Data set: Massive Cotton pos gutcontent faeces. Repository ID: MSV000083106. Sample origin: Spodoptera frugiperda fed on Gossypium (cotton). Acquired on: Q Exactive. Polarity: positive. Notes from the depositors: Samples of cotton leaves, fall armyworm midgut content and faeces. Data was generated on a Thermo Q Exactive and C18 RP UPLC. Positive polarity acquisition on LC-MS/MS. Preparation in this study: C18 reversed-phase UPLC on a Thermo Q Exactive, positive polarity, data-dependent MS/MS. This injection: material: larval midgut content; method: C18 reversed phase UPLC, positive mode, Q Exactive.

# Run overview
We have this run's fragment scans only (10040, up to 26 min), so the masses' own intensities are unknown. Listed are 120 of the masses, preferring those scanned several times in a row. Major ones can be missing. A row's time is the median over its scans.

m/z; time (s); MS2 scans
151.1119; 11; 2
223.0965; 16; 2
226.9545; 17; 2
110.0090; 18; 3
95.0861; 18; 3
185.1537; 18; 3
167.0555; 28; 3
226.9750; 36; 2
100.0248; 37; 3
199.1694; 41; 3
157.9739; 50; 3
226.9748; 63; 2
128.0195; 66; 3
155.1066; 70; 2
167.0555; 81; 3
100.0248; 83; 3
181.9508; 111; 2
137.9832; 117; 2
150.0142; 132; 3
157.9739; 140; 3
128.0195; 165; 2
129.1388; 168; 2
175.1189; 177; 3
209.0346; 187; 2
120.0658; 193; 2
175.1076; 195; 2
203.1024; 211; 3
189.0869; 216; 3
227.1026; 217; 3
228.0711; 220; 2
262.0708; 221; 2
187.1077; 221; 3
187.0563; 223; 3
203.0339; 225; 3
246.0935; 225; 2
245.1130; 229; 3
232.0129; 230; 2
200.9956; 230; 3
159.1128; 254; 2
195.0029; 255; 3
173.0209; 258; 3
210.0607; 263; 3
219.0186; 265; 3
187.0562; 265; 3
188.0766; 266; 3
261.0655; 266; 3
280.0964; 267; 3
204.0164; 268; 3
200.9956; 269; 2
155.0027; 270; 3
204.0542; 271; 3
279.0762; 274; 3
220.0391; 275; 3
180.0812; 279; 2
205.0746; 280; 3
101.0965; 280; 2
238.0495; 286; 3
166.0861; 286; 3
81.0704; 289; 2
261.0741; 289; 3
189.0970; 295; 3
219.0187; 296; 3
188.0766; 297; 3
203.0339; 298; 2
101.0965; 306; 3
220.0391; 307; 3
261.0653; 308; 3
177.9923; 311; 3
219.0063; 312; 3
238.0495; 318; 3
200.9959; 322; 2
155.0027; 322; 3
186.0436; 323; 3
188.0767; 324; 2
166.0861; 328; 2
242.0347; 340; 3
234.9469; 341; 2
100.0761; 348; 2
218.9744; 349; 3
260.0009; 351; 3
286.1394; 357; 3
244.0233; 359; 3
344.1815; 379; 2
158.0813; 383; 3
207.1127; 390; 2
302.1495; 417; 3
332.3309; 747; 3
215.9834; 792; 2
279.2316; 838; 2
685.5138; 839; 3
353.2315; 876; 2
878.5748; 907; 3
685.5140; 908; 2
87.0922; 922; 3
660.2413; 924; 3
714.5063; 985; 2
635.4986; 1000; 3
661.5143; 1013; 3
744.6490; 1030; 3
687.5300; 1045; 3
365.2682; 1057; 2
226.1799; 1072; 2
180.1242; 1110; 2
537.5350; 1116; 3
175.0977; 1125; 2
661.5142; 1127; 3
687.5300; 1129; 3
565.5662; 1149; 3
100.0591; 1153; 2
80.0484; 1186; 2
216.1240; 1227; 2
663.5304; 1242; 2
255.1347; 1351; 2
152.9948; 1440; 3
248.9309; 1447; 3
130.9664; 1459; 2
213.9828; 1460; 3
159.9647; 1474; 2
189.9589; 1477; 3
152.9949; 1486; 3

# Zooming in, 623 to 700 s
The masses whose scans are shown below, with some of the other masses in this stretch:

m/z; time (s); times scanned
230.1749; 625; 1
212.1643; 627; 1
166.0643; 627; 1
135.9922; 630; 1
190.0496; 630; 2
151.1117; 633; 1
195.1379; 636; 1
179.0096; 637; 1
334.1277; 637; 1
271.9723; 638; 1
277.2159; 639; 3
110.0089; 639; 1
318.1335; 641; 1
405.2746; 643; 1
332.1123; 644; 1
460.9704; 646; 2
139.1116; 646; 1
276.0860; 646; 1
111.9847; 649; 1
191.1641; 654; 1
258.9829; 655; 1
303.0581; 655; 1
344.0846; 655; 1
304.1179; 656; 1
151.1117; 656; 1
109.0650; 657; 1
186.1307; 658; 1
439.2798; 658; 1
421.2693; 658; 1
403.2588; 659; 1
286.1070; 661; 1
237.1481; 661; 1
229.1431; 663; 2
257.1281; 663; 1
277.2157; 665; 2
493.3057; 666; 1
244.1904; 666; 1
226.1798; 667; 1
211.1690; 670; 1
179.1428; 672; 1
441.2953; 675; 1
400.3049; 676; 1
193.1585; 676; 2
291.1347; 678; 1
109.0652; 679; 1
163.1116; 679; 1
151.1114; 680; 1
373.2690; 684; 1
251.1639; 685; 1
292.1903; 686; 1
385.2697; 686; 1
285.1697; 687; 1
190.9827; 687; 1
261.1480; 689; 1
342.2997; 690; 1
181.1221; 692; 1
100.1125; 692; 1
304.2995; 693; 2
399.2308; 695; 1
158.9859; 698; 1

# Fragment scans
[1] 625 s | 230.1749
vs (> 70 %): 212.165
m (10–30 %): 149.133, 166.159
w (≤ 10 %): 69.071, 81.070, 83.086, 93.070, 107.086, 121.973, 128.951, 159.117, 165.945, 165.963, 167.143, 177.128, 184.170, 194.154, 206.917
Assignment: C12H24NO3+; most likely C12H23NO3 as [M+H]+. No structure assigned.
Peaks:
m/z 83.086 C6H11+ loss of C6H13NO3
m/z 149.133 C11H17+
m/z 166.159 C11H20N+ loss of CH2O2 + H2O
m/z 167.143 C11H19O+ loss of CH5NO2
m/z 184.170 C11H22NO+ loss of CH2O2
m/z 194.154 C12H20NO+ loss of 2 H2O
m/z 212.165 C12H22NO2+ loss of H2O
Chance of each structure for C12H23NO3 [M+H]+:
12-amino-12-oxododecanoic acid, NC(=O)CCCCCCCCCCC(=O)O (in silico), p=21%
other, p=79%

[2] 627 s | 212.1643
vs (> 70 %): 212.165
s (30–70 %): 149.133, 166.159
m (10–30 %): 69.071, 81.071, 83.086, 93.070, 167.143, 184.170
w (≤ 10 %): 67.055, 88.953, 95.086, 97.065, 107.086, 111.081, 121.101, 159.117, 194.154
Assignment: Appears at about the same time as scan 1, and the two masses fit one molecule, C12H23NO3, as [M+H]+ there and [M+H-H2O]+ here. That would make the ion C12H22NO2+.
Peaks:
m/z 67.055 C5H7+ loss of C7H15NO2
m/z 69.071 C5H9+ loss of C7H13NO2
m/z 81.071 C6H9+ loss of C6H13NO2
m/z 83.086 C6H11+ loss of C6H11NO2
m/z 93.070 C7H9+ loss of C5H13NO2
m/z 95.086 C7H11+ loss of C5H11NO2
m/z 97.065 C6H9O+ loss of C6H13NO
m/z 107.086 C8H11+ loss of C4H11NO2
m/z 111.081 C7H11O+ loss of C5H11NO
m/z 121.101 C9H13+ loss of C3H9NO2
m/z 149.133 C11H17+ loss of CH5NO2
m/z 159.117 C12H15+ loss of 2 H2O + NH3
m/z 166.159 C11H20N+ loss of CH2O2
m/z 167.143 C11H19O+ loss of CH3NO
m/z 184.170 C11H22NO+ loss of CO
m/z 194.154 C12H20NO+ loss of H2O
m/z 212.165 C12H22NO2+ (precursor)

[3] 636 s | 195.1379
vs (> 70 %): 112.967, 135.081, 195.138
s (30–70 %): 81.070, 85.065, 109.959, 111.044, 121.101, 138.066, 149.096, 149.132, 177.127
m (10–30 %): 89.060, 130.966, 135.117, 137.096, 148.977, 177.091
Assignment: The ion is C12H19O2+.
Peaks:
m/z 81.070 C6H9+ loss of C6H10O2
m/z 85.065 C5H9O+ loss of C7H10O
m/z 111.044 C6H7O2+ loss of C6H12
m/z 121.101 C9H13+ loss of C3H6O2
m/z 135.081 C9H11O+ loss of C3H8O
m/z 135.117 C10H15+ loss of C2H4O2
m/z 137.096 C9H13O+ loss of C3H6O
m/z 149.096 C10H13O+ loss of C2H6O
m/z 149.132 C11H17+ loss of CH2O2
m/z 177.127 C12H17O+ loss of H2O
m/z 195.138 C12H19O2+ (precursor)

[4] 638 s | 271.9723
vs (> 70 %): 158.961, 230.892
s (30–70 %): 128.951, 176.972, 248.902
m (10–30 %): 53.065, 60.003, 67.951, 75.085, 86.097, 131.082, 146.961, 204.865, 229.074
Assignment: Likely inorganic or metal-containing ion.

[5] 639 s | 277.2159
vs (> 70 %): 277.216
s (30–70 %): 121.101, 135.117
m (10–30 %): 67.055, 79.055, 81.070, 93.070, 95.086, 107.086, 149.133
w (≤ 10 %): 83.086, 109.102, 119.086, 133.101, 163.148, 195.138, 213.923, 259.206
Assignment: The ion is C18H29O2+.
Peaks:
m/z 67.055 C5H7+
m/z 79.055 C6H7+ loss of C12H22O2
m/z 81.070 C6H9+ loss of C12H20O2
m/z 83.086 C6H11+ loss of C12H18O2
m/z 93.070 C7H9+ loss of C11H20O2
m/z 95.086 C7H11+ loss of C11H18O2
m/z 107.086 C8H11+ loss of C10H18O2
m/z 109.102 C8H13+ loss of C10H16O2
m/z 119.086 C9H11+ loss of C9H18O2
m/z 121.101 C9H13+ loss of C9H16O2
m/z 133.101 C10H13+ loss of C8H16O2
m/z 135.117 C10H15+ loss of C8H14O2
m/z 149.133 C11H17+ loss of C7H12O2
m/z 163.148 C12H19+ loss of C6H10O2
m/z 195.138 C12H19O2+ loss of C6H10
m/z 259.206 C18H27O+ loss of H2O
m/z 277.216 C18H29O2+ (precursor)

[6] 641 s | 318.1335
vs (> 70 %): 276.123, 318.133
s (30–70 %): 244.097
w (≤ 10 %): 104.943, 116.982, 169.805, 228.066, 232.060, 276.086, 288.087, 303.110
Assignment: Tentative composition C17H20NO5+.
Peaks:
m/z 228.066 C13H10NO3+ loss of C4H10O2
m/z 232.060 C12H10NO4+ loss of C5H10O
m/z 244.097 C14H14NO3+ loss of C3H6O2
m/z 276.123 C15H18NO4+ loss of C2H2O
m/z 288.087 C15H14NO5+ loss of C2H6
m/z 318.133 C17H20NO5+ (precursor)

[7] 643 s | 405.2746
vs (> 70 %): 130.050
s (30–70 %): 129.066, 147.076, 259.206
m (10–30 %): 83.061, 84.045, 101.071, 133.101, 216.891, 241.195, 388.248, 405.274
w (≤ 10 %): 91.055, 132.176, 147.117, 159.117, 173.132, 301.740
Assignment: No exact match. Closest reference: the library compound, CCCCCCCCCCCC(=O)NC(CCC(N)=O)C(=O)O ([M+H]+ 329.2435), shifted by +76.0313 (+C6H4). That gives C23H36N2O4 ([M+H]+). Treat the relationship as a lead only.
Peaks:
m/z 83.061 C4H7N2+
m/z 84.045 C4H6NO+
m/z 101.071 C4H9N2O+
m/z 129.066 C5H9N2O2+
m/z 130.050 C5H8NO3+
m/z 133.101 C10H13+
m/z 147.076 C5H11N2O3+
m/z 147.117 C11H15+
m/z 159.117 C12H15+
m/z 173.132 C13H17+
m/z 259.206 C18H27O+ loss of C5H10N2O3
m/z 388.248 C23H34NO4+ loss of NH3
m/z 405.274 C23H37N2O4+ (precursor)

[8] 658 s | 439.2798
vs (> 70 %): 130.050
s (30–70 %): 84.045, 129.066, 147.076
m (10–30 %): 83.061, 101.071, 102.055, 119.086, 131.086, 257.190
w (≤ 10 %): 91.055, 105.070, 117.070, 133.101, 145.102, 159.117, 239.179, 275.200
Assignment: The ion is C23H39N2O6+. Class: Carboxylic acids and derivatives.
Peaks:
m/z 83.061 C4H7N2+
m/z 84.045 C4H6NO+
m/z 91.055 C7H7+
m/z 101.071 C4H9N2O+
m/z 102.055 C4H8NO2+
m/z 105.070 C8H9+
m/z 117.070 C9H9+
m/z 119.086 C9H11+
m/z 129.066 C5H9N2O2+
m/z 130.050 C5H8NO3+
m/z 131.086 C10H11+
m/z 133.101 C10H13+
m/z 145.102 C11H13+
m/z 147.076 C5H11N2O3+
m/z 159.117 C12H15+
m/z 239.179 C18H23+
m/z 257.190 C18H25O+ loss of C5H14N2O5
m/z 275.200 C18H27O2+ loss of C5H12N2O4

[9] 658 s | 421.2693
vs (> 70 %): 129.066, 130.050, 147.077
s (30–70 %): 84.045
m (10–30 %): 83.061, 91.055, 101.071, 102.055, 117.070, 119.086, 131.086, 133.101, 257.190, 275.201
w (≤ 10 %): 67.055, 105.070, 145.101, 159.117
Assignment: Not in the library, but it fragments like FA 18:3 amide of glutamine offset by +13.9793 = +O -H2. Formula C23H36N2O5, [M+H]+. Reads as CH2 oxidized to a carbonyl. Treat the relationship as a lead only.
Peaks:
m/z 83.061 C4H7N2+
m/z 84.045 C4H6NO+
m/z 91.055 C7H7+
m/z 101.071 C4H9N2O+
m/z 102.055 C4H8NO2+
m/z 105.070 C8H9+
m/z 117.070 C9H9+
m/z 119.086 C9H11+
m/z 129.066 C5H9N2O2+
m/z 130.050 C5H8NO3+
m/z 131.086 C10H11+
m/z 133.101 C10H13+
m/z 145.101 C11H13+
m/z 147.077 C5H11N2O3+
m/z 159.117 C12H15+
m/z 257.190 C18H25O+ loss of C5H12N2O4
m/z 275.201 C18H27O2+ loss of C5H10N2O3

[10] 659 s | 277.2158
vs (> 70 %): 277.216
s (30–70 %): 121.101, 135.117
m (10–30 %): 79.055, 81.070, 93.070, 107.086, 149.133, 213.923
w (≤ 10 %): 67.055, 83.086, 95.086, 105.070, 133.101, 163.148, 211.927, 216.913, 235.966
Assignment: The ion is C18H29O2+.
Peaks:
m/z 67.055 C5H7+
m/z 79.055 C6H7+ loss of C12H22O2
m/z 81.070 C6H9+ loss of C12H20O2
m/z 83.086 C6H11+ loss of C12H18O2
m/z 93.070 C7H9+ loss of C11H20O2
m/z 95.086 C7H11+ loss of C11H18O2
m/z 105.070 C8H9+ loss of C10H20O2
m/z 107.086 C8H11+ loss of C10H18O2
m/z 121.101 C9H13+ loss of C9H16O2
m/z 133.101 C10H13+ loss of C8H16O2
m/z 135.117 C10H15+ loss of C8H14O2
m/z 149.133 C11H17+ loss of C7H12O2
m/z 163.148 C12H19+ loss of C6H10O2
m/z 277.216 C18H29O2+ (precursor)

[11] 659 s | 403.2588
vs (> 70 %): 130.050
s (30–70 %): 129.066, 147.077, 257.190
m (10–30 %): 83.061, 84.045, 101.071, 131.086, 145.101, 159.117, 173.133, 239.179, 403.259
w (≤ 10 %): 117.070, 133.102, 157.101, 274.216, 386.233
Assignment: Elutes with scan 9, and together they fit one molecule, C23H36N2O5, as [M+H]+ there and [M+H-H2O]+ here. So this ion is probably C23H35N2O4+.
Peaks:
m/z 83.061 C4H7N2+
m/z 84.045 C4H6NO+
m/z 101.071 C4H9N2O+
m/z 129.066 C5H9N2O2+
m/z 130.050 C5H8NO3+
m/z 131.086 C10H11+
m/z 133.102 C10H13+
m/z 145.101 C11H13+
m/z 147.077 C5H11N2O3+
m/z 157.101 C12H13+
m/z 159.117 C12H15+
m/z 173.133 C13H17+
m/z 257.190 C18H25O+ loss of C5H10N2O3
m/z 274.216 C18H28NO+ loss of C5H7NO3
m/z 386.233 C23H32NO4+ loss of NH3
m/z 403.259 C23H35N2O4+ (precursor)

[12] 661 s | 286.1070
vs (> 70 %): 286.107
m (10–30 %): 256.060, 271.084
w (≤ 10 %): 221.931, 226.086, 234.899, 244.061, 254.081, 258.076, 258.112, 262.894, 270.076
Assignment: C16H16NO4+; most likely C16H15NO4 as [M+H]+. No structure assigned.
Peaks:
m/z 254.081 C15H12NO3+ loss of CH4O
m/z 256.060 C14H10NO4+ loss of C2H6
m/z 258.076 C14H12NO4+ loss of C2H4
m/z 258.112 C15H16NO3+ loss of CO
m/z 271.084 C15H13NO4+•
m/z 286.107 C16H16NO4+ (precursor)
Chance of each structure for C16H15NO4 [M+H]+:
COc1cc2oc(=O)c3c(c2c2nc(C)oc12)CCCC3, p=10%
other, p=90%

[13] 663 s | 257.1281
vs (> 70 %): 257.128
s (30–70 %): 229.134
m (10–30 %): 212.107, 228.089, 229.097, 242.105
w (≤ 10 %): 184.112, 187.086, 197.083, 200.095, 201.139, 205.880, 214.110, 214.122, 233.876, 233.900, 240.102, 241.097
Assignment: The ion is C15H17N2O2+.
Peaks:
m/z 184.112 C13H14N+ loss of C2H3NO2
m/z 187.086 C11H11N2O+ loss of C4H6O
m/z 201.139 C13H17N2+ loss of C2O2
m/z 212.107 C14H14NO+ loss of CH3NO
m/z 214.122 C14H16NO+ loss of HNCO
m/z 228.089 C13H12N2O2+•
m/z 229.097 C13H13N2O2+ loss of C2H4
m/z 229.134 C14H17N2O+ loss of CO
m/z 240.102 C15H14NO2+ loss of NH3
m/z 241.097 C14H13N2O2+ loss of CH4
m/z 242.105 C14H14N2O2+•
m/z 257.128 C15H17N2O2+ (precursor)

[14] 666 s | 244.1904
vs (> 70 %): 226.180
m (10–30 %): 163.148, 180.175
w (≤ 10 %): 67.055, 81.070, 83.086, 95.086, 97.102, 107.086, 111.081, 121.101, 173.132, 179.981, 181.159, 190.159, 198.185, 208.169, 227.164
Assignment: C13H26NO3+; most likely C13H25NO3 as [M+H]+. No structure assigned.
Peaks:
m/z 81.070 C6H9+ loss of C7H17NO3
m/z 83.086 C6H11+ loss of C7H15NO3
m/z 95.086 C7H11+ loss of C6H15NO3
m/z 163.148 C12H19+
m/z 180.175 C12H22N+ loss of CH2O2 + H2O
m/z 181.159 C12H21O+ loss of CH5NO2
m/z 198.185 C12H24NO+ loss of CH2O2
m/z 208.169 C13H22NO+ loss of 2 H2O
m/z 226.180 C13H24NO2+ loss of H2O
Chance of each structure for C13H25NO3 [M+H]+:
13-amino-13-oxotridecanoic acid, NC(=O)CCCCCCCCCCCC(=O)O (in silico), p=21%
other, p=79%

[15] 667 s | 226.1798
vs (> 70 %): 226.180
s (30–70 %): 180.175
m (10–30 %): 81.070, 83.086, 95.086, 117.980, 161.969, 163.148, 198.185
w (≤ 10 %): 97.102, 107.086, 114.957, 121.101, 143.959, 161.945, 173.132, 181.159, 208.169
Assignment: Comes out with scan 14, and together they fit one molecule, C13H25NO3, as [M+H]+ there and [M+H-H2O]+ here. So this ion is probably C13H24NO2+.
Peaks:
m/z 81.070 C6H9+ loss of C7H15NO2
m/z 83.086 C6H11+ loss of C7H13NO2
m/z 95.086 C7H11+ loss of C6H13NO2
m/z 97.102 C7H13+ loss of C6H11NO2
m/z 107.086 C8H11+ loss of C5H13NO2
m/z 121.101 C9H13+ loss of C4H11NO2
m/z 163.148 C12H19+ loss of CH5NO2
m/z 173.132 C13H17+ loss of 2 H2O + NH3
m/z 180.175 C12H22N+ loss of CH2O2
m/z 181.159 C12H21O+ loss of CH3NO
m/z 198.185 C12H24NO+ loss of CO
m/z 208.169 C13H22NO+ loss of H2O
m/z 226.180 C13H24NO2+ (precursor)

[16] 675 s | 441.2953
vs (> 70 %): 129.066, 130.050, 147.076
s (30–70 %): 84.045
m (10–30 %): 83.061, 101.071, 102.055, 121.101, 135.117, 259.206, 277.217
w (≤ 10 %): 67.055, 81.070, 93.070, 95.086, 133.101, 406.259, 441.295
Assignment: C23H41N2O6+; most likely C23H40N2O6 as [M+H]+. No structure assigned.
Peaks:
m/z 67.055 C5H7+
m/z 81.070 C6H9+
m/z 83.061 C4H7N2+
m/z 84.045 C4H6NO+
m/z 93.070 C7H9+
m/z 95.086 C7H11+
m/z 101.071 C4H9N2O+
m/z 102.055 C4H8NO2+
m/z 121.101 C9H13+
m/z 129.066 C5H9N2O2+
m/z 130.050 C5H8NO3+
m/z 133.101 C10H13+
m/z 135.117 C10H15+
m/z 147.076 C5H11N2O3+
m/z 259.206 C18H27O+ loss of C5H14N2O5
m/z 277.217 C18H29O2+ loss of C5H12N2O4
m/z 406.259 C23H36NO5+ loss of H2O + NH3
m/z 441.295 C23H41N2O6+ (precursor)

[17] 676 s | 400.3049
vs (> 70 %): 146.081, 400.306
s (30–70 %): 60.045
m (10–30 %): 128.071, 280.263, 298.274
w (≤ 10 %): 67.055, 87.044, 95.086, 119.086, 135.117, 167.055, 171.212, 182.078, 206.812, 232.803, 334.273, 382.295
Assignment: The ion is C22H42NO5+.
Peaks:
m/z 60.045 C2H6NO+
m/z 67.055 C5H7+
m/z 87.044 C4H7O2+
m/z 95.086 C7H11+
m/z 119.086 C9H11+
m/z 128.071 C6H10NO2+
m/z 135.117 C10H15+
m/z 146.081 C6H12NO3+
m/z 280.263 C18H34NO+ loss of C4H8O4
m/z 298.274 C18H36NO2+ loss of C4H6O3
m/z 382.295 C22H40NO4+ loss of H2O
m/z 400.306 C22H42NO5+ (precursor)

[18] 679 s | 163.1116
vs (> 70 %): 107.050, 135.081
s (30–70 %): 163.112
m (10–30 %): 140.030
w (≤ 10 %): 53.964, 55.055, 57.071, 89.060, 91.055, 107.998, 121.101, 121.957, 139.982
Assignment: The ion is C11H15O+.
Peaks:
m/z 57.071 C4H9+ loss of C7H6O
m/z 107.050 C7H7O+ loss of C4H8
m/z 135.081 C9H11O+ loss of C2H4
m/z 163.112 C11H15O+ (precursor)
Chance of each structure for C11H16O2 [M+H-H2O]+:
1-(4-ethoxyphenyl)propan-1-ol, CCOc1ccc(C(O)CC)cc1, p=18%
other, p=82%

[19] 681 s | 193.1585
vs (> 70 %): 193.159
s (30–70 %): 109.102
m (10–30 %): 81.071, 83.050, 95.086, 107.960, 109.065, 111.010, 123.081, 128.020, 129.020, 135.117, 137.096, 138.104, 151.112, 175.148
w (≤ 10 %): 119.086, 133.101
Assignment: The ion is C13H21O+.
Peaks:
m/z 81.071 C6H9+ loss of C7H12O
m/z 83.050 C5H7O+ loss of C8H14
m/z 95.086 C7H11+ loss of C6H10O
m/z 109.065 C7H9O+ loss of C6H12
m/z 109.102 C8H13+ loss of C5H8O
m/z 119.086 C9H11+ loss of C4H10O
m/z 123.081 C8H11O+ loss of C5H10
m/z 133.101 C10H13+ loss of C3H8O
m/z 135.117 C10H15+ loss of C3H6O
m/z 137.096 C9H13O+ loss of C4H8
m/z 151.112 C10H15O+ loss of C3H6
m/z 175.148 C13H19+ loss of H2O
m/z 193.159 C13H21O+ (precursor)

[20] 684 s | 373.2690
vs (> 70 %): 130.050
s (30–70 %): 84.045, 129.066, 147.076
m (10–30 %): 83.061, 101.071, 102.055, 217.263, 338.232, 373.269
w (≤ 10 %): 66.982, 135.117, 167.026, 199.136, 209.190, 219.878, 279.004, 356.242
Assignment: C19H37N2O5+; most likely C19H36N2O5 as [M+H]+. No structure assigned.
Peaks:
m/z 83.061 C4H7N2+
m/z 84.045 C4H6NO+
m/z 101.071 C4H9N2O+
m/z 102.055 C4H8NO2+
m/z 129.066 C5H9N2O2+
m/z 130.050 C5H8NO3+
m/z 135.117 C10H15+
m/z 147.076 C5H11N2O3+
m/z 209.190 C14H25O+ loss of C5H12N2O4
m/z 373.269 C19H37N2O5+ (precursor)
Chance of each structure for C19H36N2O5 [M+H]+:
3-hydroxytetradecanoyl glutamine, CCCCCCCCCCCC(O)CC(=O)NC(CCC(N)=O)C(=O)O (in silico), p=12%
other, p=88%

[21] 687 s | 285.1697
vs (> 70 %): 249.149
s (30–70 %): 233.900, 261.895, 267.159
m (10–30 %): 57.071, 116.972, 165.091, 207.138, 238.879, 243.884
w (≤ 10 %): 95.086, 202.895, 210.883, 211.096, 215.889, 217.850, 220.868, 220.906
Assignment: C15H25O5+; most likely C15H24O5 as [M+H]+. No structure assigned.
Peaks:
m/z 57.071 C4H9+
m/z 95.086 C7H11+ loss of C8H14O5
m/z 165.091 C10H13O2+ loss of C5H12O3
m/z 207.138 C13H19O2+ loss of C2H6O3
m/z 249.149 C15H21O3+ loss of 2 H2O
m/z 267.159 C15H23O4+ loss of H2O
Chance of each structure for C15H24O5 [M+H]+:
Dihydroartemisinin, CC1CCC2C(C)C(O)OC3OC4(C)CCC1C32OO4, p=17%
CC1COC2OC3(C)CCC4C(C)C(O)CC1C24OO3, p=3%
Acaciicolide C, CC1(C)CCC(=O)C2(C)OC3(O)CC12CCC3(O)CO, p=3%
other, p=77%

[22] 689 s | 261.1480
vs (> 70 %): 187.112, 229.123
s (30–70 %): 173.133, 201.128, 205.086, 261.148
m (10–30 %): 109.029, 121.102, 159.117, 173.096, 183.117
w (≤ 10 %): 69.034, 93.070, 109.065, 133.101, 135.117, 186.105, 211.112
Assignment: The ion is C16H21O3+.
Peaks:
m/z 69.034 C4H5O+ loss of C12H16O2
m/z 93.070 C7H9+ loss of C9H12O3
m/z 109.029 C6H5O2+ loss of C10H16O
m/z 109.065 C7H9O+ loss of C9H12O2
m/z 121.102 C9H13+ loss of C7H8O3
m/z 133.101 C10H13+ loss of C6H8O3
m/z 135.117 C10H15+ loss of C6H6O3
m/z 159.117 C12H15+ loss of C4H6O3
m/z 173.096 C12H13O+ loss of C4H8O2
m/z 173.133 C13H17+ loss of C3H4O3
m/z 183.117 C14H15+ loss of C2H6O3
m/z 187.112 C13H15O+ loss of C3H6O2
m/z 201.128 C14H17O+ loss of C2H4O2
m/z 205.086 C12H13O3+ loss of C4H8
m/z 211.112 C15H15O+
m/z 229.123 C15H17O2+ loss of CH4O
m/z 261.148 C16H21O3+ (precursor)

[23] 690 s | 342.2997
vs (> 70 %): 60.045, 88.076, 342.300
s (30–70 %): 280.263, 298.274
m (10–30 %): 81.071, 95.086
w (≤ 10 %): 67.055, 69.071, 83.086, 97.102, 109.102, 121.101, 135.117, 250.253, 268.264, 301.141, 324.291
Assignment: Tentative composition C20H40NO3+.
Peaks:
m/z 60.045 C2H6NO+
m/z 67.055 C5H7+
m/z 69.071 C5H9+
m/z 81.071 C6H9+
m/z 83.086 C6H11+
m/z 88.076 C4H10NO+
m/z 95.086 C7H11+
m/z 97.102 C7H13+
m/z 109.102 C8H13+
m/z 121.101 C9H13+
m/z 135.117 C10H15+
m/z 250.253 C17H32N+ loss of C3H8O3
m/z 268.264 C17H34NO+ loss of C3H6O2
m/z 280.263 C18H34NO+ loss of C2H6O2
m/z 298.274 C18H36NO2+ loss of C2H4O
m/z 324.291 C20H38NO2+ loss of H2O
m/z 342.300 C20H40NO3+ (precursor)

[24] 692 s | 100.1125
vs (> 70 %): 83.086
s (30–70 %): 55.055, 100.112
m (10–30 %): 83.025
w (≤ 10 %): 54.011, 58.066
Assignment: The ion is C6H14N+.
Peaks:
m/z 55.055 C4H7+ loss of C2H7N
m/z 58.066 C3H8N+ loss of C3H6
m/z 83.086 C6H11+ loss of NH3
m/z 100.112 C6H14N+ (precursor)

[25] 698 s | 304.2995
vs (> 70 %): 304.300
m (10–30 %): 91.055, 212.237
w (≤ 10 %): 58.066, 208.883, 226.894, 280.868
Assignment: [M]+ of C21H38N: Benzododecinium, CCCCCCCCCCCC[N+](C)(C)Cc1ccccc1, or an isomer much like it.
Peaks:
m/z 58.066 C3H8N+
m/z 91.055 C7H7+
m/z 212.237 C14H30N+ loss of C7H8
m/z 304.300 C21H38N+ (precursor)

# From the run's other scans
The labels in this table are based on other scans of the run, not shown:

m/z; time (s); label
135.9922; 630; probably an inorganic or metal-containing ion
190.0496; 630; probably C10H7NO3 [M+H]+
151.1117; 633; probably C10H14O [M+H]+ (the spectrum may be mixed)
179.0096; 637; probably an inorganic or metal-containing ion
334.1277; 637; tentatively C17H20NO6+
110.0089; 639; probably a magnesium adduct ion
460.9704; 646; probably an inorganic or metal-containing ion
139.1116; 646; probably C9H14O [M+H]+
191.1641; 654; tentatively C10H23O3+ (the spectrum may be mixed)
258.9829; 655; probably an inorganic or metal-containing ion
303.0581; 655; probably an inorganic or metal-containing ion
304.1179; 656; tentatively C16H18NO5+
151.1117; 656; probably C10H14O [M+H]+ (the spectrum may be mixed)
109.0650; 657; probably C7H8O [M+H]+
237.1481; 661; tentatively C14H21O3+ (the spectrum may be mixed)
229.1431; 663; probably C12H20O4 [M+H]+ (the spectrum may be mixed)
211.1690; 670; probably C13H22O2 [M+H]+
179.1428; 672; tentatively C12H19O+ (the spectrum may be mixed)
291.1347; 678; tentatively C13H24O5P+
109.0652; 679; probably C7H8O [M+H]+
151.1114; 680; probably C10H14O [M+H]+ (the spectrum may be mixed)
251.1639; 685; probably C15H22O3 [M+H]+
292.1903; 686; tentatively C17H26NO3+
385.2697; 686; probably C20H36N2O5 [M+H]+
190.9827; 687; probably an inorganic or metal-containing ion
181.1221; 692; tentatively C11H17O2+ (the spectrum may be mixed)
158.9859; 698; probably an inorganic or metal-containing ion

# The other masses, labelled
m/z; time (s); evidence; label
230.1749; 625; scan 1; probably C12H23NO3 [M+H]+
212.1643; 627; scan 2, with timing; probably [M+H-H2O]+ of the molecule that gives 230.1749 (C12H23NO3)
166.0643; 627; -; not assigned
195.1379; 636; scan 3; C12H19O2+
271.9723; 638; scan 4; probably an inorganic or metal-containing ion
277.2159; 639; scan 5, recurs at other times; C18H29O2+ (perhaps background, or a peak's tail)
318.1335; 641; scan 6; tentatively C17H20NO5+
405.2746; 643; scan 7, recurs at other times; probably C23H36N2O4 [M+H]+ (perhaps background, or a peak's tail)
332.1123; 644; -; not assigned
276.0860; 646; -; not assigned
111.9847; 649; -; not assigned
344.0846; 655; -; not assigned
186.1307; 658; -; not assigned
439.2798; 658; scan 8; C23H39N2O6+
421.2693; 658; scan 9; probably C23H36N2O5 [M+H]+
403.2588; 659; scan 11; C23H35N2O4+
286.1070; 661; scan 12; probably C16H15NO4 [M+H]+
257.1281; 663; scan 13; C15H17N2O2+
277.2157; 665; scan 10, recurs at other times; C18H29O2+ (perhaps background, or a peak's tail)
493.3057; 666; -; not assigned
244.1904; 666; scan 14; probably C13H25NO3 [M+H]+
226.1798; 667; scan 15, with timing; probably [M+H-H2O]+ of the molecule that gives 244.1904 (C13H25NO3)
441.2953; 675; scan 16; probably C23H40N2O6 [M+H]+
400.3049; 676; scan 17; C22H42NO5+
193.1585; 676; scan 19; C13H21O+
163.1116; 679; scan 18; C11H15O+
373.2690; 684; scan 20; probably C19H36N2O5 [M+H]+
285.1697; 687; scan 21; probably C15H24O5 [M+H]+
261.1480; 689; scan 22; C16H21O3+
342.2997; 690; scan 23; tentatively C20H40NO3+
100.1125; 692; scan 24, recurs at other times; C6H14N+ (perhaps background, or a peak's tail)
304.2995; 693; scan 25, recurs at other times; Benzododecinium or an isomer, C21H38N [M]+, usually a lab contaminant (perhaps background, or a peak's tail)
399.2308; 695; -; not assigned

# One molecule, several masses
- At 625 s, 2 masses probably come from one molecule, C12H23NO3: 230.1749 [M+H]+ and 212.1643 [M+H-H2O]+.
- At 666 s, 2 masses probably come from one molecule, C13H25NO3: 244.1904 [M+H]+ and 226.1798 [M+H-H2O]+.